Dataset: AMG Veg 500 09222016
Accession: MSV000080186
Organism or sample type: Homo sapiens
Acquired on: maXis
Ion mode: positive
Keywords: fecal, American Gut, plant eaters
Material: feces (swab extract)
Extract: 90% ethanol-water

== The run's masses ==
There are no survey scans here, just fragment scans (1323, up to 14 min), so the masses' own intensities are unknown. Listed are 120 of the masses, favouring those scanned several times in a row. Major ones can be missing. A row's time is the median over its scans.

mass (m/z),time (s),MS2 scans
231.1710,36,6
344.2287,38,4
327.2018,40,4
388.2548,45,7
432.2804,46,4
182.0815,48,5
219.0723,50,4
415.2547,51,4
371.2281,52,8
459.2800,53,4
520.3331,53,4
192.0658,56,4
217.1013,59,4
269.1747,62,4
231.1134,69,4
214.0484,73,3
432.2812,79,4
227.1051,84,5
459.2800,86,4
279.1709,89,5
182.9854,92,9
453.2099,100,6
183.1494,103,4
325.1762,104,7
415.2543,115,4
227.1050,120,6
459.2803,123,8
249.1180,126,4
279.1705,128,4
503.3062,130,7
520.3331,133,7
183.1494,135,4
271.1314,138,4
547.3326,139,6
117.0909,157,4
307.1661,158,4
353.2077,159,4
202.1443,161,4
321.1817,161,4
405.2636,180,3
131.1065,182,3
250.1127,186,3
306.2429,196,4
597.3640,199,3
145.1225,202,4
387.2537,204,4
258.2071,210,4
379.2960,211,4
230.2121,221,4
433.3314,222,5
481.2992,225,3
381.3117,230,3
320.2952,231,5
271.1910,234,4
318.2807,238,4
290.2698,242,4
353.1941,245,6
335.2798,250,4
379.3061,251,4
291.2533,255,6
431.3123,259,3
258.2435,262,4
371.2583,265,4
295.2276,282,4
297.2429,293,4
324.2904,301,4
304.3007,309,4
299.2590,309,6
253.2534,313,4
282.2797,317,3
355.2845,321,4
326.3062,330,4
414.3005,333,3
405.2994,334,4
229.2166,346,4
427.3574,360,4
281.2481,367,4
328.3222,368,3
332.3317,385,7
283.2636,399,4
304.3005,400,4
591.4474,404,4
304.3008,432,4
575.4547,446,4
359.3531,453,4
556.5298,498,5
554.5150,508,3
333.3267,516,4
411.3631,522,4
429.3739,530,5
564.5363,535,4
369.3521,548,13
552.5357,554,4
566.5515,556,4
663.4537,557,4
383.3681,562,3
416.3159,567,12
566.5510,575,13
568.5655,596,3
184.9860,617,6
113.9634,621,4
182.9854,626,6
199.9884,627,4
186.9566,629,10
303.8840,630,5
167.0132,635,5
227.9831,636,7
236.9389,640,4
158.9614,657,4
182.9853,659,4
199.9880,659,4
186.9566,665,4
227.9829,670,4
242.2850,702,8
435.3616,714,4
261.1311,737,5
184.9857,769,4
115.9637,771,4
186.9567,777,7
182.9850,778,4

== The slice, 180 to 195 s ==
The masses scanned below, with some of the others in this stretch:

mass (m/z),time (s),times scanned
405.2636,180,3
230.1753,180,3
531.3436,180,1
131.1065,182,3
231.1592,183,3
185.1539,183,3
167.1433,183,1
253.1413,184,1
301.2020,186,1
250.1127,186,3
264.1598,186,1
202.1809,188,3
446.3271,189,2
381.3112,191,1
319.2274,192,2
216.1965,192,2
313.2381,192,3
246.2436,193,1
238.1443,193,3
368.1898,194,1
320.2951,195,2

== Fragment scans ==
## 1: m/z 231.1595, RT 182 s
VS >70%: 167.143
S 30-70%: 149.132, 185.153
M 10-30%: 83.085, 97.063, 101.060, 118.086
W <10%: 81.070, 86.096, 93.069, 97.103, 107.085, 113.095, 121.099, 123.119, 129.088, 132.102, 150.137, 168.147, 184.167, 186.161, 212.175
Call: C12H23O4+; most likely C12H22O4 as [M+H]+. No structure assigned.
Peak assignments: 81.070 = C6H9+; 83.085 = C6H11+; 93.069 = C7H9+; 101.060 = C5H9O2+; 107.085 = C8H11+; 113.095 = C7H13O+; 149.132 = C11H17+; 167.143 = C11H19O+; 185.153 = C11H21O2+

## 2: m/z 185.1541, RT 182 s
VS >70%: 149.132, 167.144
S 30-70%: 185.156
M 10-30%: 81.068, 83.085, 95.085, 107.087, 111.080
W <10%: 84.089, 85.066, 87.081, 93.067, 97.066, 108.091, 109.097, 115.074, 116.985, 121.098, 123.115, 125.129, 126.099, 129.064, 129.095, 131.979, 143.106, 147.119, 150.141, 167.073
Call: Ion formula C11H21O2+; adduct and structure open. Likely class: Lactones. A better scan would help confirm this.
Peak assignments: 83.085 = C6H11+; 87.081 = C5H11O+; 95.085 = C7H11+; 111.080 = C7H11O+; 143.106 = C8H15O2+; 149.132 = C11H17+

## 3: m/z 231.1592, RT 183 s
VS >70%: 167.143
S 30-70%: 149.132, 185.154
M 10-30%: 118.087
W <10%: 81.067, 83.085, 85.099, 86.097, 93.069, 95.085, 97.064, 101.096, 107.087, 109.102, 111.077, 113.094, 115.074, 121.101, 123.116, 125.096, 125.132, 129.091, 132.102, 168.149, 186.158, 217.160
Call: C12H23O4+; most likely C12H22O4 as [M+H]+. No structure assigned.
Peak assignments: 83.085 = C6H11+; 93.069 = C7H9+; 95.085 = C7H11+; 97.064 = C6H9O+; 115.074 = C6H11O2+; 121.101 = C9H13+; 123.116 = C9H15+; 125.132 = C9H17+; 129.091 = C7H13O2+; 149.132 = C11H17+; 167.143 = C11H19O+; 185.154 = C11H21O2+

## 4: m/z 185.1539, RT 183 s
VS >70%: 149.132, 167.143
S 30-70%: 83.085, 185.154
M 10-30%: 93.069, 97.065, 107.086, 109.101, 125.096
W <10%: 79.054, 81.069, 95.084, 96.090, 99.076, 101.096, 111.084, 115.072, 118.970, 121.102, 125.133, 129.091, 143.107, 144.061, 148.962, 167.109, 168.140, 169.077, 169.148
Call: Ion formula C11H21O2+; adduct and structure open. Likely class: Lactones.
Peak assignments: 79.054 = C6H7+; 81.069 = C6H9+; 83.085 = C6H11+; 95.084 = C7H11+; 97.065 = C6H9O+; 101.096 = C6H13O+; 107.086 = C8H11+; 109.101 = C8H13+; 121.102 = C9H13+; 125.096 = C8H13O+; 129.091 = C7H13O2+; 143.107 = C8H15O2+; 149.132 = C11H17+; 167.143 = C11H19O+; 185.154 = precursor

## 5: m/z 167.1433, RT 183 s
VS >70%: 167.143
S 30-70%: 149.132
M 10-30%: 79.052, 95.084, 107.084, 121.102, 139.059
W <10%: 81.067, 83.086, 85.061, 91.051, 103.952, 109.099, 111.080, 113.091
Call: Ion formula C11H19O+; adduct and structure open.
Peak assignments: 83.086 = C6H11+; 95.084 = C7H11+; 111.080 = C7H11O+; 121.102 = C9H13+; 149.132 = C11H17+; 167.143 = precursor

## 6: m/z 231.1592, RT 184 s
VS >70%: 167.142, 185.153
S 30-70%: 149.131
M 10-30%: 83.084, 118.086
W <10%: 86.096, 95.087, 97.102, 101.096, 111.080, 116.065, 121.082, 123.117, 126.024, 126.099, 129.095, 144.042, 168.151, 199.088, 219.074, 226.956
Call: C12H23O4+; most likely C12H22O4 as [M+H]+. No structure assigned. A better scan would help confirm this.
Peak assignments: 101.096 = C6H13O+; 111.080 = C7H11O+; 123.117 = C9H15+; 167.142 = C11H19O+; 185.153 = C11H21O2+

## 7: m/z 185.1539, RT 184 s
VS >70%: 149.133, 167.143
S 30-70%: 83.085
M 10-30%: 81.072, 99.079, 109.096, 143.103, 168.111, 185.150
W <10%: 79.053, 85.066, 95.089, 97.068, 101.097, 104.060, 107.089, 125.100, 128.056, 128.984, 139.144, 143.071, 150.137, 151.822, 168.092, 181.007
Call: C11H21O2+; most likely C11H20O2 as [M+H]+. No structure assigned. Likely class: Lactones.
Ranked candidates for C11H20O2 [M+H]+: CCCCCCC1(C)CCC(=O)O1: 22%; delta-Undecalactone, CCCCCCC1CCCC(=O)O1: 15%; 7-pentyloxepan-2-one, CCCCCC1CCCCC(=O)O1: 7%; 9-Methyldecano-4-lactone, CC(C)CCCCC1CCC(=O)O1: 5%; 5-butyl-3-propyloxolan-2-one, CCCCC1CC(CCC)C(=O)O1 (in silico): 3%; none of these: 48%
Peak assignments: 83.085 = C6H11+; 149.133 = C11H17+; 167.143 = C11H19O+

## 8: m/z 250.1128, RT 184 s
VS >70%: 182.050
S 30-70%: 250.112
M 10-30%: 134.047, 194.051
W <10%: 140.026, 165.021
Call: Neutral losses: C5H8 to 182.050. No confident formula. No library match.

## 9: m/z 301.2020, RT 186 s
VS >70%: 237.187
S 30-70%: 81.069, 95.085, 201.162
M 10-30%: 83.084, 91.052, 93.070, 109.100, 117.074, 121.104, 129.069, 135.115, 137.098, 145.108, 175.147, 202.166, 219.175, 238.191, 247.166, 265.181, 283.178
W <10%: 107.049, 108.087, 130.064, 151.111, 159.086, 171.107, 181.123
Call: Best ion formula, uncertain: C16H29O5+.

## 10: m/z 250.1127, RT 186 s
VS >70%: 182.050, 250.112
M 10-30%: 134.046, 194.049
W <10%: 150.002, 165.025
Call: Neutral losses: C4H8 to 194.049, C5H8 to 182.050. No confident formula. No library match.

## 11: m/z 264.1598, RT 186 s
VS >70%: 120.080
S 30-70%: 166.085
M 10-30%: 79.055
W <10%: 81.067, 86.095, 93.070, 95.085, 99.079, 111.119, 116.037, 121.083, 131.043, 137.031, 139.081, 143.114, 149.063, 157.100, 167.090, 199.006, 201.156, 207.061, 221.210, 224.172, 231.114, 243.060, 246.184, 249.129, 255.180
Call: [M+H]+ of C15H21NO3; a weak lead is Phe-C6:0, CCCCCC(=O)NC(Cc1ccccc1)C(=O)O or something close to it. Likely class: Carboxylic acids and derivatives.
Ranked candidates for C15H21NO3 [M+H]+: Phe-C6:0, CCCCCC(=O)NC(Cc1ccccc1)C(=O)O: 44%; 2-(4-methylpentanoylamino)-3-phenylpropanoic acid, CC(C)CCC(=O)NC(Cc1ccccc1)C(=O)O: 17%; none of these: 39%
Peak assignments: 79.055 = C6H7+; 95.085 = C7H11+; 120.080 = C8H10N+; 157.100 = C12H13+; 166.085 = C9H12NO2+

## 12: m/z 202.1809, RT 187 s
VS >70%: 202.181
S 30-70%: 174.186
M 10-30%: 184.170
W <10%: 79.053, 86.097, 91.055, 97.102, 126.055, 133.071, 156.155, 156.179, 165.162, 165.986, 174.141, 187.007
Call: C11H24NO2+; most likely C11H23NO2 as [M+H]+. No structure assigned. A better scan would help confirm this.
Peak assignments: 91.055 = C7H7+; 174.186 = C10H24NO+; 184.170 = C11H22NO+; 202.181 = precursor

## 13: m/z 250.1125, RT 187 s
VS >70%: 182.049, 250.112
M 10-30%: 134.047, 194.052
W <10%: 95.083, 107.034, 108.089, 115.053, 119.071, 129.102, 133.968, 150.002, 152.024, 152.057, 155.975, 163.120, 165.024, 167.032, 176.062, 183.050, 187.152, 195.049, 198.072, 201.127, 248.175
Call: C11H16N5S+; most likely C11H15N5S as [M+H]+. No structure assigned. Likely class: Imidazopyrimidines. A better scan would help confirm this.
Ranked candidates for C11H15N5S [M+H]+: N-(3-methylbut-2-enyl)-2-methylsulfanyl-7H-purin-6-amine, CSc1nc(NCC=C(C)C)c2[nH]cnc2n1: 31%; none of these: 69%
Peak assignments: 134.047 = C5H4N5+; 165.024 = C6H5N4S+; 182.049 = C6H8N5S+; 250.112 = precursor

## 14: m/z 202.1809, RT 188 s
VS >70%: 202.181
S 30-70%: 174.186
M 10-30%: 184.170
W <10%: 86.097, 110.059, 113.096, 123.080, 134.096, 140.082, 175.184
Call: C11H24NO2+; most likely C11H23NO2 as [M+H]+. No structure assigned.
Ranked candidates for C11H23NO2 [M+H]+: CCCCCCCCN(C=O)CCO (in silico): 18%; none of these: 82%
Peak assignments: 174.186 = C10H24NO+; 184.170 = C11H22NO+; 202.181 = precursor

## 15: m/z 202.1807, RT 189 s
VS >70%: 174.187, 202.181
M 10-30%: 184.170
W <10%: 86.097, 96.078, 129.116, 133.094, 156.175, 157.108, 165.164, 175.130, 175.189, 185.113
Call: Ion formula C11H24NO2+; adduct and structure open. A better scan would help confirm this.

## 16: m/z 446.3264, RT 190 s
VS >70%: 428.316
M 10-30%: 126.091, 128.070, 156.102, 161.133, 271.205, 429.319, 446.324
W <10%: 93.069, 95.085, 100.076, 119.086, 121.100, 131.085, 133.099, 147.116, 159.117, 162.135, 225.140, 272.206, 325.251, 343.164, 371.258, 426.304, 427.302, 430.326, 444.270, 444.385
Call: Ion formula C27H44NO4+; adduct and structure open. Likely class: Steroids and steroid derivatives.
Peak assignments: 100.076 = C5H10NO+; 119.086 = C9H11+; 126.091 = C7H12NO+; 128.070 = C6H10NO2+; 131.085 = C10H11+; 147.116 = C11H15+; 156.102 = C8H14NO2+; 159.117 = C12H15+; 161.133 = C12H17+; 271.205 = C19H27O+; 325.251 = C23H33O+; 371.258 = C24H35O3+; 428.316 = C27H42NO3+; 446.324 = precursor

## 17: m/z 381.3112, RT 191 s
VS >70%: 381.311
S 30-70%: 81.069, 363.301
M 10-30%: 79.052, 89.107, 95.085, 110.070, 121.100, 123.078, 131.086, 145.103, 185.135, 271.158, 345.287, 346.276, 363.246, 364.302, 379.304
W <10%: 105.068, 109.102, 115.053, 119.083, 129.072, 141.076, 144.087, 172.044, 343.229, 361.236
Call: Best ion formula, uncertain: C22H41N2O3+.

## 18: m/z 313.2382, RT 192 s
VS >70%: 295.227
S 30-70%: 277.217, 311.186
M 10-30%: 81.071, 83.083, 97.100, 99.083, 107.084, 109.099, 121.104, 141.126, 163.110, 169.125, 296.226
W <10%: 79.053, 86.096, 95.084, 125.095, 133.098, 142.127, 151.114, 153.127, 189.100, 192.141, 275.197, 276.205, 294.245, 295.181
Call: C18H33O4+; most likely C18H32O4 as [M+H]+. No structure assigned. A better scan would help confirm this.
Peak assignments: 97.100 = C7H13+; 141.126 = C9H17O+; 153.127 = C10H17O+; 277.217 = C18H29O2+; 295.227 = C18H31O3+

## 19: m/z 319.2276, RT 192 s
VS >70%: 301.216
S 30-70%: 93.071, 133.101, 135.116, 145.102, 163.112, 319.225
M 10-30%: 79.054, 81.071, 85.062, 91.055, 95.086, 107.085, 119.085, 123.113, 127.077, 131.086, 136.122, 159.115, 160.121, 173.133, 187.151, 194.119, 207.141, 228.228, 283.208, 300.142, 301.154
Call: Ion formula C20H31O3+; adduct and structure open.

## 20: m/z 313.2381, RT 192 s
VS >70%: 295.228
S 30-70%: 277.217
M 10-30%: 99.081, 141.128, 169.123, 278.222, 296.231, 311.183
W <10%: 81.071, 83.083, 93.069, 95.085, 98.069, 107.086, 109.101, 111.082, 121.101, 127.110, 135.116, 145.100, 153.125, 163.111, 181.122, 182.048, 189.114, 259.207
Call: Ion formula C18H33O4+; adduct and structure open. A better scan would help confirm this.

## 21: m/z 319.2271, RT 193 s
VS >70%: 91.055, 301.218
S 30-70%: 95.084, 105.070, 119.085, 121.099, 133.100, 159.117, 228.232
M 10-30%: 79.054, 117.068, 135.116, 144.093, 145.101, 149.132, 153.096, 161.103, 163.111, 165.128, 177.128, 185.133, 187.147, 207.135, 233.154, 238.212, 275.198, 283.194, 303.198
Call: Ion formula C20H31O3+; adduct and structure open.

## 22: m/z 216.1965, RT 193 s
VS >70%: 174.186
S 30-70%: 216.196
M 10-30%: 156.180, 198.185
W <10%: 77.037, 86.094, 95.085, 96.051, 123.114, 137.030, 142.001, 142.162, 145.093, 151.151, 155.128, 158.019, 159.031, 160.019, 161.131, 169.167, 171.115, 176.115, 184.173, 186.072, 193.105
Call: Best ion formula, uncertain: C12H26NO2+.
Peak assignments: 95.085 = C7H11+; 174.186 = C10H24NO+; 198.185 = C12H24NO+; 216.196 = precursor

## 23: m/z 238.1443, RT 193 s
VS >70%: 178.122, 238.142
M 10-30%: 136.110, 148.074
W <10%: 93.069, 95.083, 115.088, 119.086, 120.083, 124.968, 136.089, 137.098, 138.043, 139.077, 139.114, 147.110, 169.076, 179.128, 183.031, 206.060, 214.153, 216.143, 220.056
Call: Neutral losses: C2H4O2 to 178.122. By mass alone: 119.086 C9H11+. No confident formula. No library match.

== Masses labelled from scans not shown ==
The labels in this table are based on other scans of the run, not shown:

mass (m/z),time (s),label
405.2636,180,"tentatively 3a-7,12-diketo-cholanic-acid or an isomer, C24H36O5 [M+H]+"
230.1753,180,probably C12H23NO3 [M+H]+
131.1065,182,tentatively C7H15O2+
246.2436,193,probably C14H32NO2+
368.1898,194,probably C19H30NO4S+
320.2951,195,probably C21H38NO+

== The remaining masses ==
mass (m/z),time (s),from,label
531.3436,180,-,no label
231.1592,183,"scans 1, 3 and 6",probably C12H22O4 [M+H]+
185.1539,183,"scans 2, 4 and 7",probably C11H20O2 [M+H]+
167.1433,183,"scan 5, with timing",probably [M+H-H2O]+ of the molecule that gives 185.1539 (C11H20O2)
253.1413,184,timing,probably [M+Na]+ of the molecule that gives 231.1592 (C12H22O4)
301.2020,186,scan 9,tentatively C16H29O5+
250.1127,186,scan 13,probably C11H15N5S [M+H]+
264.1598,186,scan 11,"tentatively Phe-C6:0 or an isomer, C15H21NO3 [M+H]+"
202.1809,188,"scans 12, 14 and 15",probably C11H23NO2 [M+H]+
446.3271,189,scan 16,C27H44NO4+
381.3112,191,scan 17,tentatively C22H41N2O3+
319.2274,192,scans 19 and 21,probably C20H31O3+
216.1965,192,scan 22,tentatively C12H26NO2+
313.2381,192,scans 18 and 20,probably C18H32O4 [M+H]+
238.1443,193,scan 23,no label

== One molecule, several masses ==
- At 183 s, 2 masses probably come from one molecule, C12H22O4: 231.1592 [M+H]+ and 253.1413 [M+Na]+.
- At 183 s, 2 masses probably come from one molecule, C11H20O2: 185.1539 [M+H]+ and 167.1433 [M+H-H2O]+.